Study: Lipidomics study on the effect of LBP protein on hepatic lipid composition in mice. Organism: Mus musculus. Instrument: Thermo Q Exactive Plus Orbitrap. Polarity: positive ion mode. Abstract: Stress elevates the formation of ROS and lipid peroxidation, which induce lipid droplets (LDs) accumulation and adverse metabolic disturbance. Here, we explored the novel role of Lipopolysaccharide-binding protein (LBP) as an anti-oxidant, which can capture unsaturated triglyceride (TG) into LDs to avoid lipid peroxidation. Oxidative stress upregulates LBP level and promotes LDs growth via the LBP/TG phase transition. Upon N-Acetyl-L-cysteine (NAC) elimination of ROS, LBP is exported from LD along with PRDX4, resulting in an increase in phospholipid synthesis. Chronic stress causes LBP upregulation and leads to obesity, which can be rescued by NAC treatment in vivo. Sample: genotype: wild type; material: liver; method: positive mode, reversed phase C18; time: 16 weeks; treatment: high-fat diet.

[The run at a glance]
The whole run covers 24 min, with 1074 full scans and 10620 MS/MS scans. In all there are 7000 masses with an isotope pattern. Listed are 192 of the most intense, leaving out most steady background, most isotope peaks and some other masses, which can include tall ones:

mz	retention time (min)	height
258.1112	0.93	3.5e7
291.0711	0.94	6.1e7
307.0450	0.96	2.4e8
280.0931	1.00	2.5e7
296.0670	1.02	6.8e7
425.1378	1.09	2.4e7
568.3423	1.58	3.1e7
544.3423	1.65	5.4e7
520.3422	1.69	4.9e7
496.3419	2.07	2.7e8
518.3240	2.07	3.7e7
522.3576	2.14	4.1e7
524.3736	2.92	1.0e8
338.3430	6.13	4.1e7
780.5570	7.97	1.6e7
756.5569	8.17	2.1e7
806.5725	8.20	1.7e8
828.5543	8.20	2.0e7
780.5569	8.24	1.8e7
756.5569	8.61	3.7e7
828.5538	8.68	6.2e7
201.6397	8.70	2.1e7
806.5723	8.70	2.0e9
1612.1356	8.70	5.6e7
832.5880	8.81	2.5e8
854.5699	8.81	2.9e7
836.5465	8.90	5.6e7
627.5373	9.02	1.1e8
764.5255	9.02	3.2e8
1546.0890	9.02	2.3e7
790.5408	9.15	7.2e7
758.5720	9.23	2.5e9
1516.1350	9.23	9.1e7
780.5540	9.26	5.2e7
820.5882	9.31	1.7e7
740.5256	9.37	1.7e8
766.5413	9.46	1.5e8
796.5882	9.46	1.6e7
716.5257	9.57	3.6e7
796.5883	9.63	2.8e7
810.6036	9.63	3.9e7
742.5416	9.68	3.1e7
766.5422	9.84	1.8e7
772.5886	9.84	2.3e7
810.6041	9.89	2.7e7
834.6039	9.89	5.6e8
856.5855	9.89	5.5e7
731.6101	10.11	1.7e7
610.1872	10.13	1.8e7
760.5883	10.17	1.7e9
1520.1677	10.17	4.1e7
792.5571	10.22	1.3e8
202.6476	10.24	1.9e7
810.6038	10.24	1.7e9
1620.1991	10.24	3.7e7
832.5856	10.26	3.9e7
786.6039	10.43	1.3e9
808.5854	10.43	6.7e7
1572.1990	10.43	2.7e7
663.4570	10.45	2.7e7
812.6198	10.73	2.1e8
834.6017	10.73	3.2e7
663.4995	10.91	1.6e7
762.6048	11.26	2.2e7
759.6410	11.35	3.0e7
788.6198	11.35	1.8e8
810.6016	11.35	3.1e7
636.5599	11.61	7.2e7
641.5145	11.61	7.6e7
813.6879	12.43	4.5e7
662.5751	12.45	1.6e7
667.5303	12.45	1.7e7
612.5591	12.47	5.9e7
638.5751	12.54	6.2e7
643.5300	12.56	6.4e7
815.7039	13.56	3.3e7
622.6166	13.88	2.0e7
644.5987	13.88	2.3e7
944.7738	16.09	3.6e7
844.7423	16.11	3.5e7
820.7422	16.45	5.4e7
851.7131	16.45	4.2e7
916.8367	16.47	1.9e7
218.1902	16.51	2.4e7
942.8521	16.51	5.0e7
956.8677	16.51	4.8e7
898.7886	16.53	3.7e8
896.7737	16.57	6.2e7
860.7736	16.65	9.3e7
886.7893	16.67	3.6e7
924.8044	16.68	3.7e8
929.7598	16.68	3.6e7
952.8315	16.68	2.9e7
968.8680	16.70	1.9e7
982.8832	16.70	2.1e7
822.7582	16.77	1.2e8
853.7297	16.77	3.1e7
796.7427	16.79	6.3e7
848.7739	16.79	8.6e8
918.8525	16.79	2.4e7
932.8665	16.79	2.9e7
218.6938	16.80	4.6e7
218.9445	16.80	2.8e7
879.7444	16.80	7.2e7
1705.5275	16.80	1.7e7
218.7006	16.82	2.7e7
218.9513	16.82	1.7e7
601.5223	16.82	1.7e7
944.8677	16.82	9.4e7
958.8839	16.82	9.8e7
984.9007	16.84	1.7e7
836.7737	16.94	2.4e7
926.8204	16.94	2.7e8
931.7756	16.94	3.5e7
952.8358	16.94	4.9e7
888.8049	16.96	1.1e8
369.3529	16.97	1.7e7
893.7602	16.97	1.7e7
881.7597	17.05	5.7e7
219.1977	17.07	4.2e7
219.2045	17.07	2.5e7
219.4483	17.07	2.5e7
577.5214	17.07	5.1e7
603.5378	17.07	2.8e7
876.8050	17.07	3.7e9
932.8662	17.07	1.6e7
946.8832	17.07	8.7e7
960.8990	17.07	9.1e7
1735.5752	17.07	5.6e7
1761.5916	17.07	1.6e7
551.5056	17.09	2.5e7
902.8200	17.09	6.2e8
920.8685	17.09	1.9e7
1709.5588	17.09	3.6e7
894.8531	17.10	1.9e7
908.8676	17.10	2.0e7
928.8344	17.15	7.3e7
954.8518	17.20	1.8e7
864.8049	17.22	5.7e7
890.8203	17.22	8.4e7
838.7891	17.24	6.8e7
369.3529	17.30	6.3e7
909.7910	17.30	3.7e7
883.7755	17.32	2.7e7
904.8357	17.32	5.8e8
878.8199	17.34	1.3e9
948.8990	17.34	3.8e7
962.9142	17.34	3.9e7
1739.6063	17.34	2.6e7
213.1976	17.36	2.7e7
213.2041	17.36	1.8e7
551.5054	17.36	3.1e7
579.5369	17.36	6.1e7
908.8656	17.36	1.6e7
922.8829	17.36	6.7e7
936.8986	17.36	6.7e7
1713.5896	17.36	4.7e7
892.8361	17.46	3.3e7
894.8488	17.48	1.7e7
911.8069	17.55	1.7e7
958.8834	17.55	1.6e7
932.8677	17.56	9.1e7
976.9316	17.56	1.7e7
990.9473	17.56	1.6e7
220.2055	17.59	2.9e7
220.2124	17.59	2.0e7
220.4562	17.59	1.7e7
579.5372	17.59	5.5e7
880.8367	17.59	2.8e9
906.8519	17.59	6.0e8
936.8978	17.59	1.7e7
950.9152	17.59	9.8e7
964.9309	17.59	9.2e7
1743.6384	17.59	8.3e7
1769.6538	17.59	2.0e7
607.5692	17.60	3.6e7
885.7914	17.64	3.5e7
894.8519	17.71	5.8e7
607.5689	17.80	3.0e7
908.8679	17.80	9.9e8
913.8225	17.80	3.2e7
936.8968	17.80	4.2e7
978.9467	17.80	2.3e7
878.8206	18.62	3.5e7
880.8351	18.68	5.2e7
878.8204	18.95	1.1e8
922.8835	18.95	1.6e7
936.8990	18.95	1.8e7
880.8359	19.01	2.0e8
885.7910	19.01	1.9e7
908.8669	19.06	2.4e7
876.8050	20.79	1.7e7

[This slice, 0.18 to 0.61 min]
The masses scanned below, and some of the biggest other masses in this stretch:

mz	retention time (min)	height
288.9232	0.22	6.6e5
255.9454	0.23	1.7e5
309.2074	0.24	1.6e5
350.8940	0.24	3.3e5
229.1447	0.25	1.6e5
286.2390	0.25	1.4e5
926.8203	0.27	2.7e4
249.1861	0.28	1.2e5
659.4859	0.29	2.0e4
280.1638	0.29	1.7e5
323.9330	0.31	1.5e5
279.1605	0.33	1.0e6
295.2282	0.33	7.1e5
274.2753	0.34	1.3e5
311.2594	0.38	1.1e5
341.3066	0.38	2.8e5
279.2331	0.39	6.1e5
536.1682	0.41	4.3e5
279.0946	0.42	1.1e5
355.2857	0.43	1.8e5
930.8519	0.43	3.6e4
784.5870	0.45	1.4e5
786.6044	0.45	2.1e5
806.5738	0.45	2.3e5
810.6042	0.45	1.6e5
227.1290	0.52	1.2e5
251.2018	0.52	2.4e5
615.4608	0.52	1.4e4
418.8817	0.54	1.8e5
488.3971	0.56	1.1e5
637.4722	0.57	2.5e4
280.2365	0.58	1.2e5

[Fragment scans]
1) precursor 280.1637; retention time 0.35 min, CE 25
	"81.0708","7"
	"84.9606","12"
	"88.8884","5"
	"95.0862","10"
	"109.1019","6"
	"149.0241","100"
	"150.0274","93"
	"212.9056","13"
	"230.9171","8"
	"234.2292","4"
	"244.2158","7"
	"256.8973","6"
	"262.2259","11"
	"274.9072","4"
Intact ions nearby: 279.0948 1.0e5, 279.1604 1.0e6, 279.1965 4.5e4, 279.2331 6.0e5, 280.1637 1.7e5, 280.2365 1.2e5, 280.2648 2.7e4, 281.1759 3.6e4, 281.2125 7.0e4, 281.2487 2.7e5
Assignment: Composition C16H23O4+; not identified further. The selected precursor is its M+1 isotope peak. The spectrum may be mixed.

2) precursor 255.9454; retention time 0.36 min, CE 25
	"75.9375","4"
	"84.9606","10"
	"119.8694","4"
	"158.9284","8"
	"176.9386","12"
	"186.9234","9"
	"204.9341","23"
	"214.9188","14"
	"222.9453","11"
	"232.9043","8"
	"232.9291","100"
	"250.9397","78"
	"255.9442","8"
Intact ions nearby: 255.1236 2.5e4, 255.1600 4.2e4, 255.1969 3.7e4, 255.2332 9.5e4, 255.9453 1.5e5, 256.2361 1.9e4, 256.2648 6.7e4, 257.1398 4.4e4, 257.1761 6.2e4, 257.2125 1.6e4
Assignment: Likely inorganic or metal-containing ion.

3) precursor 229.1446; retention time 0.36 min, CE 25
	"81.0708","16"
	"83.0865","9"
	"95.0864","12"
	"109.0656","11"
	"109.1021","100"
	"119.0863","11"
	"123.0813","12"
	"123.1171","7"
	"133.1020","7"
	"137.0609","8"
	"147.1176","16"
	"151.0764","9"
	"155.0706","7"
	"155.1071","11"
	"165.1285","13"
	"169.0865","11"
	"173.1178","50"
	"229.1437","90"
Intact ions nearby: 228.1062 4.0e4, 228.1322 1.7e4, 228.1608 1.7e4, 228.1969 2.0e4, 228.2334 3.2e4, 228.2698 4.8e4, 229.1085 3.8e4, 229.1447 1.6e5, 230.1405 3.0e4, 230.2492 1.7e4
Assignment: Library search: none. Formula: undetermined. Losses from the precursor: CH2O2 + H2O to 165.1285. Low-mass fragments fit 165.1285 C11H17O+, 123.0813 C8H11O+, 109.1021 C8H13+, 109.0656 C7H9O+, 95.0864 C7H11+, 83.0865 C6H11+, 81.0708 C6H9+.

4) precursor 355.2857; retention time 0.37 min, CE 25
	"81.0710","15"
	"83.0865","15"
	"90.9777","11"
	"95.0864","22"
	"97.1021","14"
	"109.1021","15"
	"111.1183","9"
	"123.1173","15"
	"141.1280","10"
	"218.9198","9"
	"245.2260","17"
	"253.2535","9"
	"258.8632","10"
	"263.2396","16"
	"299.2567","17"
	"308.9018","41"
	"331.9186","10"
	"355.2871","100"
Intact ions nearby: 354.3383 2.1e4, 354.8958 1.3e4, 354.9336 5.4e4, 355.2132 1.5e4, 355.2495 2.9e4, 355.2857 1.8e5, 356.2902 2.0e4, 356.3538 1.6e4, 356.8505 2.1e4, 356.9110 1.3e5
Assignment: Composition C21H39O4+; not identified further.

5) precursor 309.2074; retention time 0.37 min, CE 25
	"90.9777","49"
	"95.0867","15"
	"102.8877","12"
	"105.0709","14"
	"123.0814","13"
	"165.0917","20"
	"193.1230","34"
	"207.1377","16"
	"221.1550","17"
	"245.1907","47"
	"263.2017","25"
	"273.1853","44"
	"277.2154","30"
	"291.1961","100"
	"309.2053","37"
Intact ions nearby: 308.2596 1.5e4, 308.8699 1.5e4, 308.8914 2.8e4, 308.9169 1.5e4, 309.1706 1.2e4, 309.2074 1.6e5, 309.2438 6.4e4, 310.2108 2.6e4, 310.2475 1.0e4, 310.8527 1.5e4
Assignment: Composition C18H29O4+; not identified further. This ion alone may not settle the call.

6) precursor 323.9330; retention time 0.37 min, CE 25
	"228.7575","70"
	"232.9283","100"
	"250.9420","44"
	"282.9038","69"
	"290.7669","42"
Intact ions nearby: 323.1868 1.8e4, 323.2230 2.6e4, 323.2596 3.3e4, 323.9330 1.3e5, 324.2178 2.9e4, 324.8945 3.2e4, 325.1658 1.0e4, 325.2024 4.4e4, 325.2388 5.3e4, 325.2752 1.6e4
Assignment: Likely inorganic or metal-containing ion.

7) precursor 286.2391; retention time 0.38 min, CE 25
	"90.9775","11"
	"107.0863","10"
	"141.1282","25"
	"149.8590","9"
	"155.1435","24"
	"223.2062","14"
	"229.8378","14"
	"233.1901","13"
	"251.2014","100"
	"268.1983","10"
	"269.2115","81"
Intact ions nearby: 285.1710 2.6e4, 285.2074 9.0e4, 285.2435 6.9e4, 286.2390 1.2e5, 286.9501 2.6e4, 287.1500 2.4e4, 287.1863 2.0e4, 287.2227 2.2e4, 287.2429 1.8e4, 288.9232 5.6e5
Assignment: Composition C16H32NO3+; not identified further. A better scan would help confirm this.

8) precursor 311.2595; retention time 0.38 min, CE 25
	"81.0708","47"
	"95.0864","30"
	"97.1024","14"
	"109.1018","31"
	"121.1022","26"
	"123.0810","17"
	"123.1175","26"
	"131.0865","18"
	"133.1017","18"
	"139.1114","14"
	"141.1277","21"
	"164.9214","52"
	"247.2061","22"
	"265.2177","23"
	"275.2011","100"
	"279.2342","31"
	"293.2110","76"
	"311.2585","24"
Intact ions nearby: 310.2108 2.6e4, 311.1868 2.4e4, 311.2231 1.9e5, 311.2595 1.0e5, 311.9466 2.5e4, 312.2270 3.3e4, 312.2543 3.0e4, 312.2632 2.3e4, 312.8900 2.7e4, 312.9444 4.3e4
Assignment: Best ion formula, uncertain: C19H35O3+. This spectrum alone may not be enough to confirm it. The spectrum may be mixed.
Annotated peaks:
  81.0708: C6H9+
  95.0864: C7H11+
  97.1024: C7H13+
  109.1018: C8H13+
  121.1022: C9H13+
  123.0810: C8H11O+
  123.1175: C9H15+
  131.0865: C10H11+
  133.1017: C10H13+
  141.1277: C9H17O+
  265.2177: C17H29O2+ (C2H6O lost)
  279.2342: C18H31O2+ (CH4O lost)
  311.2585: precursor

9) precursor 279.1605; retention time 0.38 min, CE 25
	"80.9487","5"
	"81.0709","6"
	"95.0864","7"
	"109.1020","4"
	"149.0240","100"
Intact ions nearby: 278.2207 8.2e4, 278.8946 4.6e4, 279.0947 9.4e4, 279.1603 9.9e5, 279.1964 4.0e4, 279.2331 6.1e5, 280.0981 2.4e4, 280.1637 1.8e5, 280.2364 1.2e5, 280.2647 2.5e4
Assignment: Ion C16H23O4+, likely [M+H]+ of C16H22O4; structure open. Class: Benzene and substituted derivatives.
Annotated peaks:
  81.0709: C6H9+
  95.0864: C7H11+
  109.1020: C8H13+
  149.0240: C8H5O3+

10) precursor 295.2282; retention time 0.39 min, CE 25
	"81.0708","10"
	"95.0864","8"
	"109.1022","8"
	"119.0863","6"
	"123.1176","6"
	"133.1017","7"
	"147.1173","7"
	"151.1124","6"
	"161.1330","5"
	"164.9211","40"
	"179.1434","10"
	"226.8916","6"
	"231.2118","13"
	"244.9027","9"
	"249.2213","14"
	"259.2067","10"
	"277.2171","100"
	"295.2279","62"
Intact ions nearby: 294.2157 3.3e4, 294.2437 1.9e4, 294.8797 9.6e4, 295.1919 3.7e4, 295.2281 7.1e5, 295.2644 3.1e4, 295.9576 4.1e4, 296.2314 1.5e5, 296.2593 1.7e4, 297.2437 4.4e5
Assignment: Composition C18H31O3+; not identified further. A better scan would help confirm this.

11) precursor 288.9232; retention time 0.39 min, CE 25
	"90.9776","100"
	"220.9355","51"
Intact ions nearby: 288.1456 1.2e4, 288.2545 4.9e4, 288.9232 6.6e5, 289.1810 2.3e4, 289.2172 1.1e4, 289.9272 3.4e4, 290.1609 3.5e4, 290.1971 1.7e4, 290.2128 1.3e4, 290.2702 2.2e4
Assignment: Likely inorganic or metal-containing ion.

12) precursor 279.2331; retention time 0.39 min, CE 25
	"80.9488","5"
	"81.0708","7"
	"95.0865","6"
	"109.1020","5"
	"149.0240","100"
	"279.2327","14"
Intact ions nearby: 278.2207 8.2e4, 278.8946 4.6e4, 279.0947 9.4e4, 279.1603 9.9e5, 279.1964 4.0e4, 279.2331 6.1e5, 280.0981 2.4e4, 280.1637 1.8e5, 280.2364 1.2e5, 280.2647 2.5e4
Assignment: Composition C18H31O2+; not identified further. Much of the strong signal is not assigned to this ion. The spectrum may be mixed.

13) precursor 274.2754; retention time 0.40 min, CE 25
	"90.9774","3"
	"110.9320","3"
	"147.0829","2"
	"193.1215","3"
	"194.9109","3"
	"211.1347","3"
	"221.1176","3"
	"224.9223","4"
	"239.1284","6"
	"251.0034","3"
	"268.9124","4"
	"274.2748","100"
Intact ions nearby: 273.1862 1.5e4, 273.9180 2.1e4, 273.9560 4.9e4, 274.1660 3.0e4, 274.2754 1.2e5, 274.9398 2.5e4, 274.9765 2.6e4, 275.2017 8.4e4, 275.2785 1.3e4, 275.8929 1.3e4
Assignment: Best ion formula, uncertain: C16H36NO2+. A better scan would help confirm this.

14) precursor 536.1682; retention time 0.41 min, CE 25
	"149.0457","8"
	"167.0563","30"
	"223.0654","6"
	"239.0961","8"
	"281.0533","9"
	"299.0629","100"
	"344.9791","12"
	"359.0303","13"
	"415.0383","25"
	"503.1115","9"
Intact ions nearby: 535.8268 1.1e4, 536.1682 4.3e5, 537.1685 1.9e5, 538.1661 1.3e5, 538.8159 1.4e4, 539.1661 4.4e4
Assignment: Likely siloxane background ion.

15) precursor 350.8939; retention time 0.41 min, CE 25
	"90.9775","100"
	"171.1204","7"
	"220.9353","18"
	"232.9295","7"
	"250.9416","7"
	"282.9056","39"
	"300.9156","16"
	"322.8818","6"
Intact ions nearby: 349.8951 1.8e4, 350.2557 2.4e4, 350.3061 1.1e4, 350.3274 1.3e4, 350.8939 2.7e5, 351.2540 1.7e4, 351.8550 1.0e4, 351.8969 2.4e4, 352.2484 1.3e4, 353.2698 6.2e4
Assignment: Likely inorganic or metal-containing ion.

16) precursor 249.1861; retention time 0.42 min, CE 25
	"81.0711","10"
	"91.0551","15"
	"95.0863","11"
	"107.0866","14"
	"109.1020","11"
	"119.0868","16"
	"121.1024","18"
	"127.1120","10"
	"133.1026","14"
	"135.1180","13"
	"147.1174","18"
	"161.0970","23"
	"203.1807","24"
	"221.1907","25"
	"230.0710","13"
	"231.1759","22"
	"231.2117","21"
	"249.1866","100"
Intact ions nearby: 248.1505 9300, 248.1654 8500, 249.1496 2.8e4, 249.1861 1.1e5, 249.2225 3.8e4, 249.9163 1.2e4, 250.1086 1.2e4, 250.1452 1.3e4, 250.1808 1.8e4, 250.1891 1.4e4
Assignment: Composition C16H25O2+; not identified further.
Annotated peaks:
  81.0711: C6H9+
  91.0551: C7H7+
  95.0863: C7H11+
  107.0866: C8H11+
  109.1020: C8H13+
  119.0868: C9H11+
  121.1024: C9H13+
  127.1120: C8H15O+
  133.1026: C10H13+
  135.1180: C10H15+
  147.1174: C11H15+
  161.0970: C11H13O+ (C5H12O lost)
  203.1807: C15H23+ (CH2O2 lost)
  231.1759: C16H23O+ (H2O lost)
  249.1866: precursor

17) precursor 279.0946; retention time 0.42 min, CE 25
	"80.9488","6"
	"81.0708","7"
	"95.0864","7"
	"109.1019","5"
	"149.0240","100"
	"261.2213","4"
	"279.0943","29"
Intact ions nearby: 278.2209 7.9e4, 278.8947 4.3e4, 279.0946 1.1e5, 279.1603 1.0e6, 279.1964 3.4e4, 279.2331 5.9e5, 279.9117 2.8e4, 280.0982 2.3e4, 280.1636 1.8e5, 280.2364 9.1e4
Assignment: Best ion formula, uncertain: C18H16OP+. This spectrum alone may not be enough to confirm it. Much of the strong signal is not assigned to this ion. The spectrum may be mixed.

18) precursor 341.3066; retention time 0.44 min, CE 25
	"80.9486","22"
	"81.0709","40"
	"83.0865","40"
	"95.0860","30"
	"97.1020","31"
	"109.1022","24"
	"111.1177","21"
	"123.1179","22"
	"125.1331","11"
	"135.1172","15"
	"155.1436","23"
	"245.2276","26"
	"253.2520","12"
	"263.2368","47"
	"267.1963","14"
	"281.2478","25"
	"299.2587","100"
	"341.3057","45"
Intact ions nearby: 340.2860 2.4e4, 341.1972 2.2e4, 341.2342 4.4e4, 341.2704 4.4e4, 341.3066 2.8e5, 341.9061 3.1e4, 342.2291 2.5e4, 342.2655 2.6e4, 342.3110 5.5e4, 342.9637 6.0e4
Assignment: Ion C21H41O3+, likely [M+H]+ of C21H40O3; structure open.
Annotated peaks:
  81.0709: C6H9+
  83.0865: C6H11+
  95.0860: C7H11+
  97.1020: C7H13+
  109.1022: C8H13+
  111.1177: C8H15+
  123.1179: C9H15+
  125.1331: C9H17+
  135.1172: C10H15+
  155.1436: C10H19O+
  245.2276: C18H29+
  341.3057: precursor

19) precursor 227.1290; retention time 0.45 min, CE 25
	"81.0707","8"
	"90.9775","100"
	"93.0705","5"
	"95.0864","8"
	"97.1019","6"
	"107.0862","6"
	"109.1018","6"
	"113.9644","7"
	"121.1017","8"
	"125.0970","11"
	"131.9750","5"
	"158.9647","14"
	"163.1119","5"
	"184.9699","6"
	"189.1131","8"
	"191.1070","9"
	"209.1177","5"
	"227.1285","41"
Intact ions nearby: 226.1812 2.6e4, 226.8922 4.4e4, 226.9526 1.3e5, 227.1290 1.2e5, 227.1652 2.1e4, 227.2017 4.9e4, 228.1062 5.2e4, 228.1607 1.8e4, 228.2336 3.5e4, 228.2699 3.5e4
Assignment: Best ion formula, uncertain: C12H19O4+. Much of the strong signal is not assigned to this ion. The spectrum may be mixed.

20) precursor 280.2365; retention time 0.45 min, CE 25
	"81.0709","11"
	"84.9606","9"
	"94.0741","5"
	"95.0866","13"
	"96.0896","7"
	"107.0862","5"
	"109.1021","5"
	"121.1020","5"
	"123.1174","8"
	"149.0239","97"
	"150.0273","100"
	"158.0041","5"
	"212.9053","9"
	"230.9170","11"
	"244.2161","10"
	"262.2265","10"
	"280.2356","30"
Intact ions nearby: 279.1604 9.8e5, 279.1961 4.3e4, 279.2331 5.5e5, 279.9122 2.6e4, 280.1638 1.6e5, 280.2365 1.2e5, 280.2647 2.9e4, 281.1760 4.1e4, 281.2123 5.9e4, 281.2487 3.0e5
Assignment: Composition C18H31O2+; not identified further. The selected precursor is its M+1 isotope peak. The spectrum may be mixed.

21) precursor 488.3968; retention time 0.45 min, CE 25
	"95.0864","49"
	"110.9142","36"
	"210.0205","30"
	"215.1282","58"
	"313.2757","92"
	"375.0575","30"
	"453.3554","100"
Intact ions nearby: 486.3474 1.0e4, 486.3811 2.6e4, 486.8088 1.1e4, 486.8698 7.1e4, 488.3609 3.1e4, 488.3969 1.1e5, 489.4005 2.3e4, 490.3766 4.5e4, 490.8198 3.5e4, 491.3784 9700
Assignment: Composition C27H54NO6+; not identified further. A better scan would help confirm this.

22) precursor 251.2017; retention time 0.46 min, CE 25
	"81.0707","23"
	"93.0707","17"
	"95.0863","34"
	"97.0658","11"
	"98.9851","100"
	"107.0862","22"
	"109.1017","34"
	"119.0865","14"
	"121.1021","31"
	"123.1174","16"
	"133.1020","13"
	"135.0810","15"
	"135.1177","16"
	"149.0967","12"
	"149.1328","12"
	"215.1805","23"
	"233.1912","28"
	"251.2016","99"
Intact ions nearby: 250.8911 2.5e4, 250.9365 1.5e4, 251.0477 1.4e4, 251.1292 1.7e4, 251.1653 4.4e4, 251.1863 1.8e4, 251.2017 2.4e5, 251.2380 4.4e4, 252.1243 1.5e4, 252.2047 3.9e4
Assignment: Composition C16H27O2+; not identified further.
Annotated peaks:
  81.0707: C6H9+
  93.0707: C7H9+
  95.0863: C7H11+
  97.0658: C6H9O+
  107.0862: C8H11+
  109.1017: C8H13+
  119.0865: C9H11+
  121.1021: C9H13+
  123.1174: C9H15+
  133.1020: C10H13+
  135.0810: C9H11O+
  135.1177: C10H15+
  149.0967: C10H13O+
  149.1328: C11H17+
  215.1805: C16H23+ (2 H2O lost)
  233.1912: C16H25O+ (H2O lost)
  251.2016: precursor

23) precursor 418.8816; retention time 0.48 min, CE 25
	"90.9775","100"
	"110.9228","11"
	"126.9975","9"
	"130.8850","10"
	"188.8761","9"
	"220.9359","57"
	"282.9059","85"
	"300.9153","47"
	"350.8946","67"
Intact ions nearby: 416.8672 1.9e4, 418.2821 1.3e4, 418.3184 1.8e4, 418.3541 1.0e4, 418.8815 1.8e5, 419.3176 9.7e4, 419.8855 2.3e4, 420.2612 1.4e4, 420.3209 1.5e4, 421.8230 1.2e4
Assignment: Likely inorganic or metal-containing ion.

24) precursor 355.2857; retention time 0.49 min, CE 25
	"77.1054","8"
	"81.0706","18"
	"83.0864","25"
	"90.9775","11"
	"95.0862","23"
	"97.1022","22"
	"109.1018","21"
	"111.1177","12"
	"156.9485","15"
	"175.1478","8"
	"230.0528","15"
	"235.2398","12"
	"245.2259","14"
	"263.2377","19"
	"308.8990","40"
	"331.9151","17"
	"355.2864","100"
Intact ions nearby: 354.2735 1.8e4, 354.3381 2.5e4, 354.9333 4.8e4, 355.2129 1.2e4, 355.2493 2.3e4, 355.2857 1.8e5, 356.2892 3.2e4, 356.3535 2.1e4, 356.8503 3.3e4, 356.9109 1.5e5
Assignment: Best ion formula, uncertain: C21H39O4+. May be an in-source fragment.

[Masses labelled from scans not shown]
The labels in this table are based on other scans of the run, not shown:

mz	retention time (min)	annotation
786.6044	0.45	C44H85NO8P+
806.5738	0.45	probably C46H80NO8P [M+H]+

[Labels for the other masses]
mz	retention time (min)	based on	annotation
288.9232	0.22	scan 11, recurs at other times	probably an inorganic or metal-containing ion (perhaps background, or a peak's tail)
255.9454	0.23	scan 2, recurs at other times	probably an inorganic or metal-containing ion (perhaps background, or a peak's tail)
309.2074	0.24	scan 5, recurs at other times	probably C18H29O4+ (perhaps background, or a peak's tail)
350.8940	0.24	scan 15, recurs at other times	probably an inorganic or metal-containing ion (perhaps background, or a peak's tail)
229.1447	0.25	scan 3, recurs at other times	not assigned (perhaps background, or a peak's tail)
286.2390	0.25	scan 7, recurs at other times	probably C16H32NO3+ (perhaps background, or a peak's tail)
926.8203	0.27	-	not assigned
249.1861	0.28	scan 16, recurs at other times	C16H25O2+ (perhaps background, or a peak's tail)
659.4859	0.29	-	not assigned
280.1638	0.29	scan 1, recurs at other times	perhaps an isotope peak of C16H23O4+ (perhaps background, or a peak's tail)
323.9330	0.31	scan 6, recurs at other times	probably an inorganic or metal-containing ion (perhaps background, or a peak's tail)
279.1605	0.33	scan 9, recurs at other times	probably C16H22O4 [M+H]+ (perhaps background, or a peak's tail)
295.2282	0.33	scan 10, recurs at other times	probably C18H31O3+ (perhaps background, or a peak's tail)
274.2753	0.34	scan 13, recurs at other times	tentatively C16H36NO2+ (perhaps background, or a peak's tail)
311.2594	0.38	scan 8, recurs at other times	tentatively C19H35O3+ (the spectrum may be mixed) (perhaps background, or a peak's tail)
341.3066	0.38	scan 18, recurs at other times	probably C21H40O3 [M+H]+ (perhaps background, or a peak's tail)
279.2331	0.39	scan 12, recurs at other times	probably C18H31O2+ (the spectrum may be mixed) (perhaps background, or a peak's tail)
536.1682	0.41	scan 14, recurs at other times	probably a siloxane background ion (perhaps background, or a peak's tail)
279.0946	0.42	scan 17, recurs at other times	tentatively C18H16OP+ (the spectrum may be mixed) (perhaps background, or a peak's tail)
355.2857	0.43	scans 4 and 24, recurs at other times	probably C21H39O4+ (perhaps background, or a peak's tail)
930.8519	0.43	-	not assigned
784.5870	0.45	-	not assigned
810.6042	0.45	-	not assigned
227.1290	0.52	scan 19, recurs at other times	tentatively C12H19O4+ (the spectrum may be mixed) (perhaps background, or a peak's tail)
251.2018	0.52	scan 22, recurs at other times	C16H27O2+ (perhaps background, or a peak's tail)
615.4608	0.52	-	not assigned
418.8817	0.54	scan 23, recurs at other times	probably an inorganic or metal-containing ion (perhaps background, or a peak's tail)
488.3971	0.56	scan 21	probably C27H54NO6+
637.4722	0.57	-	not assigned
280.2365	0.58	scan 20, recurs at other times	perhaps an isotope peak of C18H31O2+ (perhaps background, or a peak's tail)